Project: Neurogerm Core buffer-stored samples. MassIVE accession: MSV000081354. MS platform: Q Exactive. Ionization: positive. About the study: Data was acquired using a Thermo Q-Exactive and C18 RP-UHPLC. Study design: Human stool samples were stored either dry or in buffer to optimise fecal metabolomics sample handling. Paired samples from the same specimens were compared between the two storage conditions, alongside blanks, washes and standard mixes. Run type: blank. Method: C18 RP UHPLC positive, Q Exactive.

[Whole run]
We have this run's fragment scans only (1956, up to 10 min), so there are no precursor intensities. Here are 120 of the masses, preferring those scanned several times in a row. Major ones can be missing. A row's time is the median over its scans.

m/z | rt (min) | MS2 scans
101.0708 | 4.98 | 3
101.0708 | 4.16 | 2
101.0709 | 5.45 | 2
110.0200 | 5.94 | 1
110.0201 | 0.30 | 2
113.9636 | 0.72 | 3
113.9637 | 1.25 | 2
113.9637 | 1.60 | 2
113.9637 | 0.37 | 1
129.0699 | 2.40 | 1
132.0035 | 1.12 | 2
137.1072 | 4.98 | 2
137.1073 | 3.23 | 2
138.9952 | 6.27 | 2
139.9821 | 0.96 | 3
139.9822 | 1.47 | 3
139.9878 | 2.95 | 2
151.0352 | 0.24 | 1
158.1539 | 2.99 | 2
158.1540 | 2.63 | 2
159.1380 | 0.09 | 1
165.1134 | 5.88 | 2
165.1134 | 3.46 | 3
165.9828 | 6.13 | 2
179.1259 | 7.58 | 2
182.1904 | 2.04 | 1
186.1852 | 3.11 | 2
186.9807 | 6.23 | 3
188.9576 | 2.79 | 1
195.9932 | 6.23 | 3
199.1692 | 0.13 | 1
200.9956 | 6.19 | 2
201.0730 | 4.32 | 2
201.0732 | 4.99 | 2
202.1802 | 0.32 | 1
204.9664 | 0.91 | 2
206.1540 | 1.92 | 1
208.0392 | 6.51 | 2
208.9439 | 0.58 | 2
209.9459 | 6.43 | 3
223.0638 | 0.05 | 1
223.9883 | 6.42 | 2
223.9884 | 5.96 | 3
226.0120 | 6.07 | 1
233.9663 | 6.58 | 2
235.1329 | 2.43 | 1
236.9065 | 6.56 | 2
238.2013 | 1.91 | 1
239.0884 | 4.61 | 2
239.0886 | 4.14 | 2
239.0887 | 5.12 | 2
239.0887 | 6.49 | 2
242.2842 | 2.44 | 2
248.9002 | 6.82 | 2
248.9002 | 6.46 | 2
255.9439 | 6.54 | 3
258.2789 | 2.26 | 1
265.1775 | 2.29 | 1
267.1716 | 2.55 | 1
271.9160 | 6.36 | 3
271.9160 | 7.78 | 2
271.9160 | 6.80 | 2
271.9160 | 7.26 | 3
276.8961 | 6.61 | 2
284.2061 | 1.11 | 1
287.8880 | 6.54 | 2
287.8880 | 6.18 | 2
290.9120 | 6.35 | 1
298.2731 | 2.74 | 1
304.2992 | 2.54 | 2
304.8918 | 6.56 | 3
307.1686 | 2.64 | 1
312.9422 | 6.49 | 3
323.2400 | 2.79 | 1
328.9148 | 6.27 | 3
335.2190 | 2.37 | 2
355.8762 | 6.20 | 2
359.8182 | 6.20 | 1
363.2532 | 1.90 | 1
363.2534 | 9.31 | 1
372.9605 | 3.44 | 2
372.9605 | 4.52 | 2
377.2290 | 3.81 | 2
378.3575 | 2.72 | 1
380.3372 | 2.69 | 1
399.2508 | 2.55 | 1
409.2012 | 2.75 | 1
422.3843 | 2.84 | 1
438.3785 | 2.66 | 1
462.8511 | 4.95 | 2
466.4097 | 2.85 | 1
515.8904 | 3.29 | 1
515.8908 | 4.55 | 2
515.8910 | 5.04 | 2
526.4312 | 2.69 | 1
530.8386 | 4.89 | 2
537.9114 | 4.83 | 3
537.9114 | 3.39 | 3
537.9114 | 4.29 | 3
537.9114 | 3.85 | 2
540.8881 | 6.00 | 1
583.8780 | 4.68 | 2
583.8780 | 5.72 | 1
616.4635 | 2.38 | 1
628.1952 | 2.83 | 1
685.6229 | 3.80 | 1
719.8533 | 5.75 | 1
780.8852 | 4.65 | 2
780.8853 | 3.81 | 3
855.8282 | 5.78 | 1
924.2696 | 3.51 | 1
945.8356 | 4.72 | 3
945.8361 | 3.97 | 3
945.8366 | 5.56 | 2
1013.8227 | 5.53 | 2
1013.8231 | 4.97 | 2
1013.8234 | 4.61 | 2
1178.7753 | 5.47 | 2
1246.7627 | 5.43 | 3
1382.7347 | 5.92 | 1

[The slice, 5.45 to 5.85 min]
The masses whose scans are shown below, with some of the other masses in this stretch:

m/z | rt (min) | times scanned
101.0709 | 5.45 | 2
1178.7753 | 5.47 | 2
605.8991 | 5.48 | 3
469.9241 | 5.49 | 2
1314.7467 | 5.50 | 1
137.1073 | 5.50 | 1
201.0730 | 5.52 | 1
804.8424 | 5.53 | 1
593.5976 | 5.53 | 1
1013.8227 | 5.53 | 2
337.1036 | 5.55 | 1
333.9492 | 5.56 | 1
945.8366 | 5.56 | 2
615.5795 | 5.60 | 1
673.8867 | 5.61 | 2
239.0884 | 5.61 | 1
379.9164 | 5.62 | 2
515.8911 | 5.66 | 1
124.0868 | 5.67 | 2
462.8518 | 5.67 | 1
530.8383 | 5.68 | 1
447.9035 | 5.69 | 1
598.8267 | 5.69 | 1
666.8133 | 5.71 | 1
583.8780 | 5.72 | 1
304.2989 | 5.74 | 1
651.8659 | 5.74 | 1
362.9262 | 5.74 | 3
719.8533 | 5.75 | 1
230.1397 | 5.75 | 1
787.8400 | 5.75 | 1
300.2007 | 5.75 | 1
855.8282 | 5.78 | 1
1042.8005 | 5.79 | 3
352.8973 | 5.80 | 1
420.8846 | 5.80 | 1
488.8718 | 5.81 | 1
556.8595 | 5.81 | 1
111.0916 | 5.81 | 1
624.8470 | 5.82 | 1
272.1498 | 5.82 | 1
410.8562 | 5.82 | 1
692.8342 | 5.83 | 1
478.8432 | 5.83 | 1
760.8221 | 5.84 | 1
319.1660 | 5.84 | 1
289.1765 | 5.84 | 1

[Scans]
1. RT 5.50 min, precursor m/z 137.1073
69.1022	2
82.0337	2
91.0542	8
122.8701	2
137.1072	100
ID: Ion C8H13N2+, likely [M+H]+ of C8H12N2; structure open.
Ranked candidates for C8H12N2 [M+H]+: 0.28 Cc1cc(N)c(N)cc1C; 0.08 NCc1cccc(CN)c1; 0.06 3-(aminomethyl)cyclohepta-1,3,6-trien-1-amine, NCC1=CCC=CC(N)=C1; 0.58 none of these
Fragment ions: m/z 91.0542 C7H7+ (loss of CH6N2); m/z 137.1072 precursor

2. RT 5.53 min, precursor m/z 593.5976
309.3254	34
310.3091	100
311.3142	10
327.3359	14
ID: [M+H]+ of C38H76N2O2; a weak lead is CCCCCCCCCCCCCCCCCC(=O)NCCNC(=O)CCCCCCCCCCCCCCCCC or something close to it. Likely class: Fatty Acyls.
Ranked candidates for C38H76N2O2 [M+H]+: 0.44 CCCCCCCCCCCCCCCCCC(=O)NCCNC(=O)CCCCCCCCCCCCCCCCC; 0.56 none of these
Fragment ions: m/z 309.3254 C20H41N2+; m/z 310.3091 C20H40NO+; m/z 327.3359 C20H43N2O+

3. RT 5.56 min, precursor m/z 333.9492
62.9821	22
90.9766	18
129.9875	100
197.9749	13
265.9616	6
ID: Reads as inorganic or metal-containing ion.

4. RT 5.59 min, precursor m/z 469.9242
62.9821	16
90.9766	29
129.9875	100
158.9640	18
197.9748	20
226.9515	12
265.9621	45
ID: Reads as inorganic or metal-containing ion.

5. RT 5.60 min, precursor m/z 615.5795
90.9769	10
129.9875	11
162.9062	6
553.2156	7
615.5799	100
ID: Appears at about the same time as scan 2, and the two masses fit one molecule, C38H76N2O2, as [M+H]+ there and [M+Na]+ here. So this ion is probably C38H76N2NaO2+.

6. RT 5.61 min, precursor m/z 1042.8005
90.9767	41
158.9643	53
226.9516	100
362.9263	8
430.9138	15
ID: Reads as salt cluster ion.

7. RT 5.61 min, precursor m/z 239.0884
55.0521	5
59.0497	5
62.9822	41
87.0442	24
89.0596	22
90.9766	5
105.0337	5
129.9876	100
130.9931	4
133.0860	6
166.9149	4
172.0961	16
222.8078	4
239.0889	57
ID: The ion is C10H16NaO5+. Another ion of the same compound would help confirm this.
Fragment ions: m/z 59.0497 C3H7O+ (loss of C7H9NaO4); m/z 87.0442 C4H7O2+ (loss of C6H9NaO3); m/z 89.0596 C4H9O2+ (loss of C6H7NaO3); m/z 105.0337 C7H5O+; m/z 133.0860 C6H13O3+ (loss of C4H3NaO2); m/z 239.0889 precursor

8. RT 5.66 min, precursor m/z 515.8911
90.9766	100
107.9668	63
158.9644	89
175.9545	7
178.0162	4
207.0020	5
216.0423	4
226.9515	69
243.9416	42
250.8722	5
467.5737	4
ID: Reads as inorganic or metal-containing ion.

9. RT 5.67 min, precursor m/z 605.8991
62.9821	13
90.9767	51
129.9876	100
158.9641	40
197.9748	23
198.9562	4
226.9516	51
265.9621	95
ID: Reads as inorganic or metal-containing ion.

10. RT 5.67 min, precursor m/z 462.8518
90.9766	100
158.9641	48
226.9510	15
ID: Reads as salt cluster ion (C4H8O10Cl2Na6K+).

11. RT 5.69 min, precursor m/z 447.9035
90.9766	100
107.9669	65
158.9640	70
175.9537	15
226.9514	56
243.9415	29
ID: Reads as inorganic or metal-containing ion.

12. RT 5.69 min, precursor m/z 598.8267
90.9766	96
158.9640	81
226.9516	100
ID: Reads as inorganic or metal-containing ion.

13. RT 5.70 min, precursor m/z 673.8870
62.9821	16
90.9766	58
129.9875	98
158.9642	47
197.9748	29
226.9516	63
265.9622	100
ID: Reads as inorganic or metal-containing ion.

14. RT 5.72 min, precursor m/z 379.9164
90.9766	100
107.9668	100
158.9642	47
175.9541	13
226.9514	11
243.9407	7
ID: Reads as inorganic or metal-containing ion.

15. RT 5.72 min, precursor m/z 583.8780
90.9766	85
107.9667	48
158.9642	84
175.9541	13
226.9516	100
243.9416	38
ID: Reads as inorganic or metal-containing ion.

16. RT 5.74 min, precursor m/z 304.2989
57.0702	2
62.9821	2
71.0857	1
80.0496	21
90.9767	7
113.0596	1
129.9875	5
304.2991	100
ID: Likely Cetylpyridinium, CCCCCCCCCCCCCCCC[n+]1ccccc1 or a close isomer (C21H38N, [M]+).
Ranked candidates for C21H38N [M]+: 0.45 Cetylpyridinium, CCCCCCCCCCCCCCCC[n+]1ccccc1; 0.55 none of these
Fragment ions: m/z 57.0702 C4H9+; m/z 71.0857 C5H11+; m/z 80.0496 C5H6N+; m/z 304.2991 precursor

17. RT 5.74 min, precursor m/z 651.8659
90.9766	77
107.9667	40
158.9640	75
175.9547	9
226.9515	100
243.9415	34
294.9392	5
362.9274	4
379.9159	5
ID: Reads as inorganic or metal-containing ion.

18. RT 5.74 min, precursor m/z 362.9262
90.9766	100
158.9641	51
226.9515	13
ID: Reads as salt cluster ion.

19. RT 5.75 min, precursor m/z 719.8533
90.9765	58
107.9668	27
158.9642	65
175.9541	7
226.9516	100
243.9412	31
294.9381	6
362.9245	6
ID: Reads as salt cluster ion (C9H9NO21Na11+).

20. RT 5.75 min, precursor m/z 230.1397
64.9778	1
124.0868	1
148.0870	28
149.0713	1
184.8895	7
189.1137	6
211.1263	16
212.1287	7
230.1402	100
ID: Ion C12H16N5+, likely [M+H]+ of C12H15N5; structure open. A better scan would help confirm this.
Ranked candidates for C12H15N5 [M+H]+: 0.05 Cc1cc(Nc2nc(C)cc(C)n2)nc(C)n1 (in silico); 0.05 Cc1cc(C)nc(Nc2nc(C)cc(C)n2)n1; 0.04 Cc1cc(Nc2cc(C)nc(C)n2)nc(C)n1; 0.86 none of these
Fragment ions: m/z 124.0868 C6H10N3+ (loss of C6H6N2); m/z 148.0870 C8H10N3+ (loss of C4H6N2); m/z 189.1137 C10H13N4+ (loss of C2H3N); m/z 230.1402 precursor

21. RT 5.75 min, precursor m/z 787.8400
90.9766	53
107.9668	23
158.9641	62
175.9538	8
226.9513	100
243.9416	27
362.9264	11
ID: Reads as salt cluster ion (C10H10NO23Na12+).

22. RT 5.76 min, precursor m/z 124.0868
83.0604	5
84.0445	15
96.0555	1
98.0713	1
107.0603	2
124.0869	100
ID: The ion is C6H10N3+.

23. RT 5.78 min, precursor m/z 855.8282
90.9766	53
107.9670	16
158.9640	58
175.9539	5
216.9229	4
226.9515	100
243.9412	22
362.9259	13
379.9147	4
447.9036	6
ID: Reads as salt cluster ion (C11H11NO25Na13+).

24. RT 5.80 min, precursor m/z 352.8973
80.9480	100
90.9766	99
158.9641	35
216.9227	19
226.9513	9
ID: Reads as inorganic or metal-containing ion.

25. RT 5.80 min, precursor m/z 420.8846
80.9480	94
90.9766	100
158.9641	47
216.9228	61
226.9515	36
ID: Reads as inorganic or metal-containing ion.

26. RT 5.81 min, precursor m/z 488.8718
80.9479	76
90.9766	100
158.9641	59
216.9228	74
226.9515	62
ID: Reads as inorganic or metal-containing ion.

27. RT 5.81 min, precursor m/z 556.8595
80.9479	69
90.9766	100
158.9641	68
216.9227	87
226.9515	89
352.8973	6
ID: Reads as inorganic or metal-containing ion.

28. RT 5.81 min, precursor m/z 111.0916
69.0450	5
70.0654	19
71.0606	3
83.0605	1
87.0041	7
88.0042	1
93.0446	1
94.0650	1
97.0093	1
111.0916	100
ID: The ion is C6H11N2+.
Fragment ions: m/z 69.0450 C3H5N2+ (loss of C3H6); m/z 70.0654 C4H8N+ (loss of C2H3N); m/z 71.0606 C3H7N2+ (loss of C3H4); m/z 83.0605 C4H7N2+ (loss of C2H4); m/z 94.0650 C6H8N+ (loss of NH3); m/z 111.0916 precursor

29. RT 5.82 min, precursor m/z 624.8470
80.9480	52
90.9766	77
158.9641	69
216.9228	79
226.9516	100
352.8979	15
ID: Reads as inorganic or metal-containing ion.

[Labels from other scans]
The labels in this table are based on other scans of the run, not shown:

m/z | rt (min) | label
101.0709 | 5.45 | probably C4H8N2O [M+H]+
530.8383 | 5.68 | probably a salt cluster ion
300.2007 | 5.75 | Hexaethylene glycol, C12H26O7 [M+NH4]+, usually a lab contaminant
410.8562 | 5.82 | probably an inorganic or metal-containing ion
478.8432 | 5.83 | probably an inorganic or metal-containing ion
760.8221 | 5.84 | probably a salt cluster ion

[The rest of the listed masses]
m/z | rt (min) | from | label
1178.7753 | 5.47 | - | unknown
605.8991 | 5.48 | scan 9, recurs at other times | probably an inorganic or metal-containing ion (perhaps background, or a peak's tail)
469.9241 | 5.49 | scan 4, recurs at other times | probably an inorganic or metal-containing ion (perhaps background, or a peak's tail)
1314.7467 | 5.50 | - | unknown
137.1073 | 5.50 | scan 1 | probably C8H12N2 [M+H]+
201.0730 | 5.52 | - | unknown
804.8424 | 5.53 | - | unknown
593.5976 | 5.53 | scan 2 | tentatively CCCCCCCCCCCCCCCCCC(=O)NCCNC(=O)CCCCCCCCCCCCCCCCC or an isomer, C38H76N2O2 [M+H]+, usually a lab contaminant
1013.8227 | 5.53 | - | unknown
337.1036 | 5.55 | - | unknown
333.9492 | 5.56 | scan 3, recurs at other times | probably an inorganic or metal-containing ion (perhaps background, or a peak's tail)
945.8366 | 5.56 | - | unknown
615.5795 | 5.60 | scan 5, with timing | probably [M+Na]+ of the molecule that gives 593.5976 (C38H76N2O2), usually a lab contaminant
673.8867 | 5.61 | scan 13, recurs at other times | probably an inorganic or metal-containing ion (perhaps background, or a peak's tail)
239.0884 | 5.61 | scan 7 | probably C10H16NaO5+
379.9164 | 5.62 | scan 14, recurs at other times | probably an inorganic or metal-containing ion (perhaps background, or a peak's tail)
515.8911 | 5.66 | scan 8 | probably an inorganic or metal-containing ion
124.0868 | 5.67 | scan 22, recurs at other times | probably C6H10N3+ (perhaps background, or a peak's tail)
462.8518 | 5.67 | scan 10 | probably a salt cluster ion
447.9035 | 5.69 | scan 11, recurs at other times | probably an inorganic or metal-containing ion (perhaps background, or a peak's tail)
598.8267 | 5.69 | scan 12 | probably an inorganic or metal-containing ion
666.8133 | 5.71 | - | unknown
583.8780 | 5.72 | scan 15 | probably an inorganic or metal-containing ion
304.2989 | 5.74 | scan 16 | likely Cetylpyridinium or an isomer, C21H38N [M]+, usually a lab contaminant
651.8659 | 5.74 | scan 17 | probably an inorganic or metal-containing ion
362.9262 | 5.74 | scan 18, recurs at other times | probably a salt cluster ion (perhaps background, or a peak's tail)
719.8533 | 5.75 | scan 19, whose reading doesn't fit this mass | unknown
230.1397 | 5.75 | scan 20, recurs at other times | probably C12H15N5 [M+H]+ (perhaps background, or a peak's tail)
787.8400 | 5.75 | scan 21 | probably a salt cluster ion
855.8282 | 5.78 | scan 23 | probably a salt cluster ion
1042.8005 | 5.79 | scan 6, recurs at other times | probably a salt cluster ion (perhaps background, or a peak's tail)
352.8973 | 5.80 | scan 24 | probably an inorganic or metal-containing ion
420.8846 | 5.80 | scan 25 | probably an inorganic or metal-containing ion
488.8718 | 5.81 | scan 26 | probably an inorganic or metal-containing ion
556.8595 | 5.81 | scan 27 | probably an inorganic or metal-containing ion
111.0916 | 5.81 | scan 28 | C6H11N2+
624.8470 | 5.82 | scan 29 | probably an inorganic or metal-containing ion
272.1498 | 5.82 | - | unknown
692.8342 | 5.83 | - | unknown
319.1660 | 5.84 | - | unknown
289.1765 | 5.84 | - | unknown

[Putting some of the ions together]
- At 5.53 min, 2 masses probably come from one molecule, tentatively CCCCCCCCCCCCCCCCCC(=O)NCCNC(=O)CCCCCCCCCCCCCCCCC or an isomer (C38H76N2O2), usually a lab contaminant: 593.5976 [M+H]+ and 615.5795 [M+Na]+.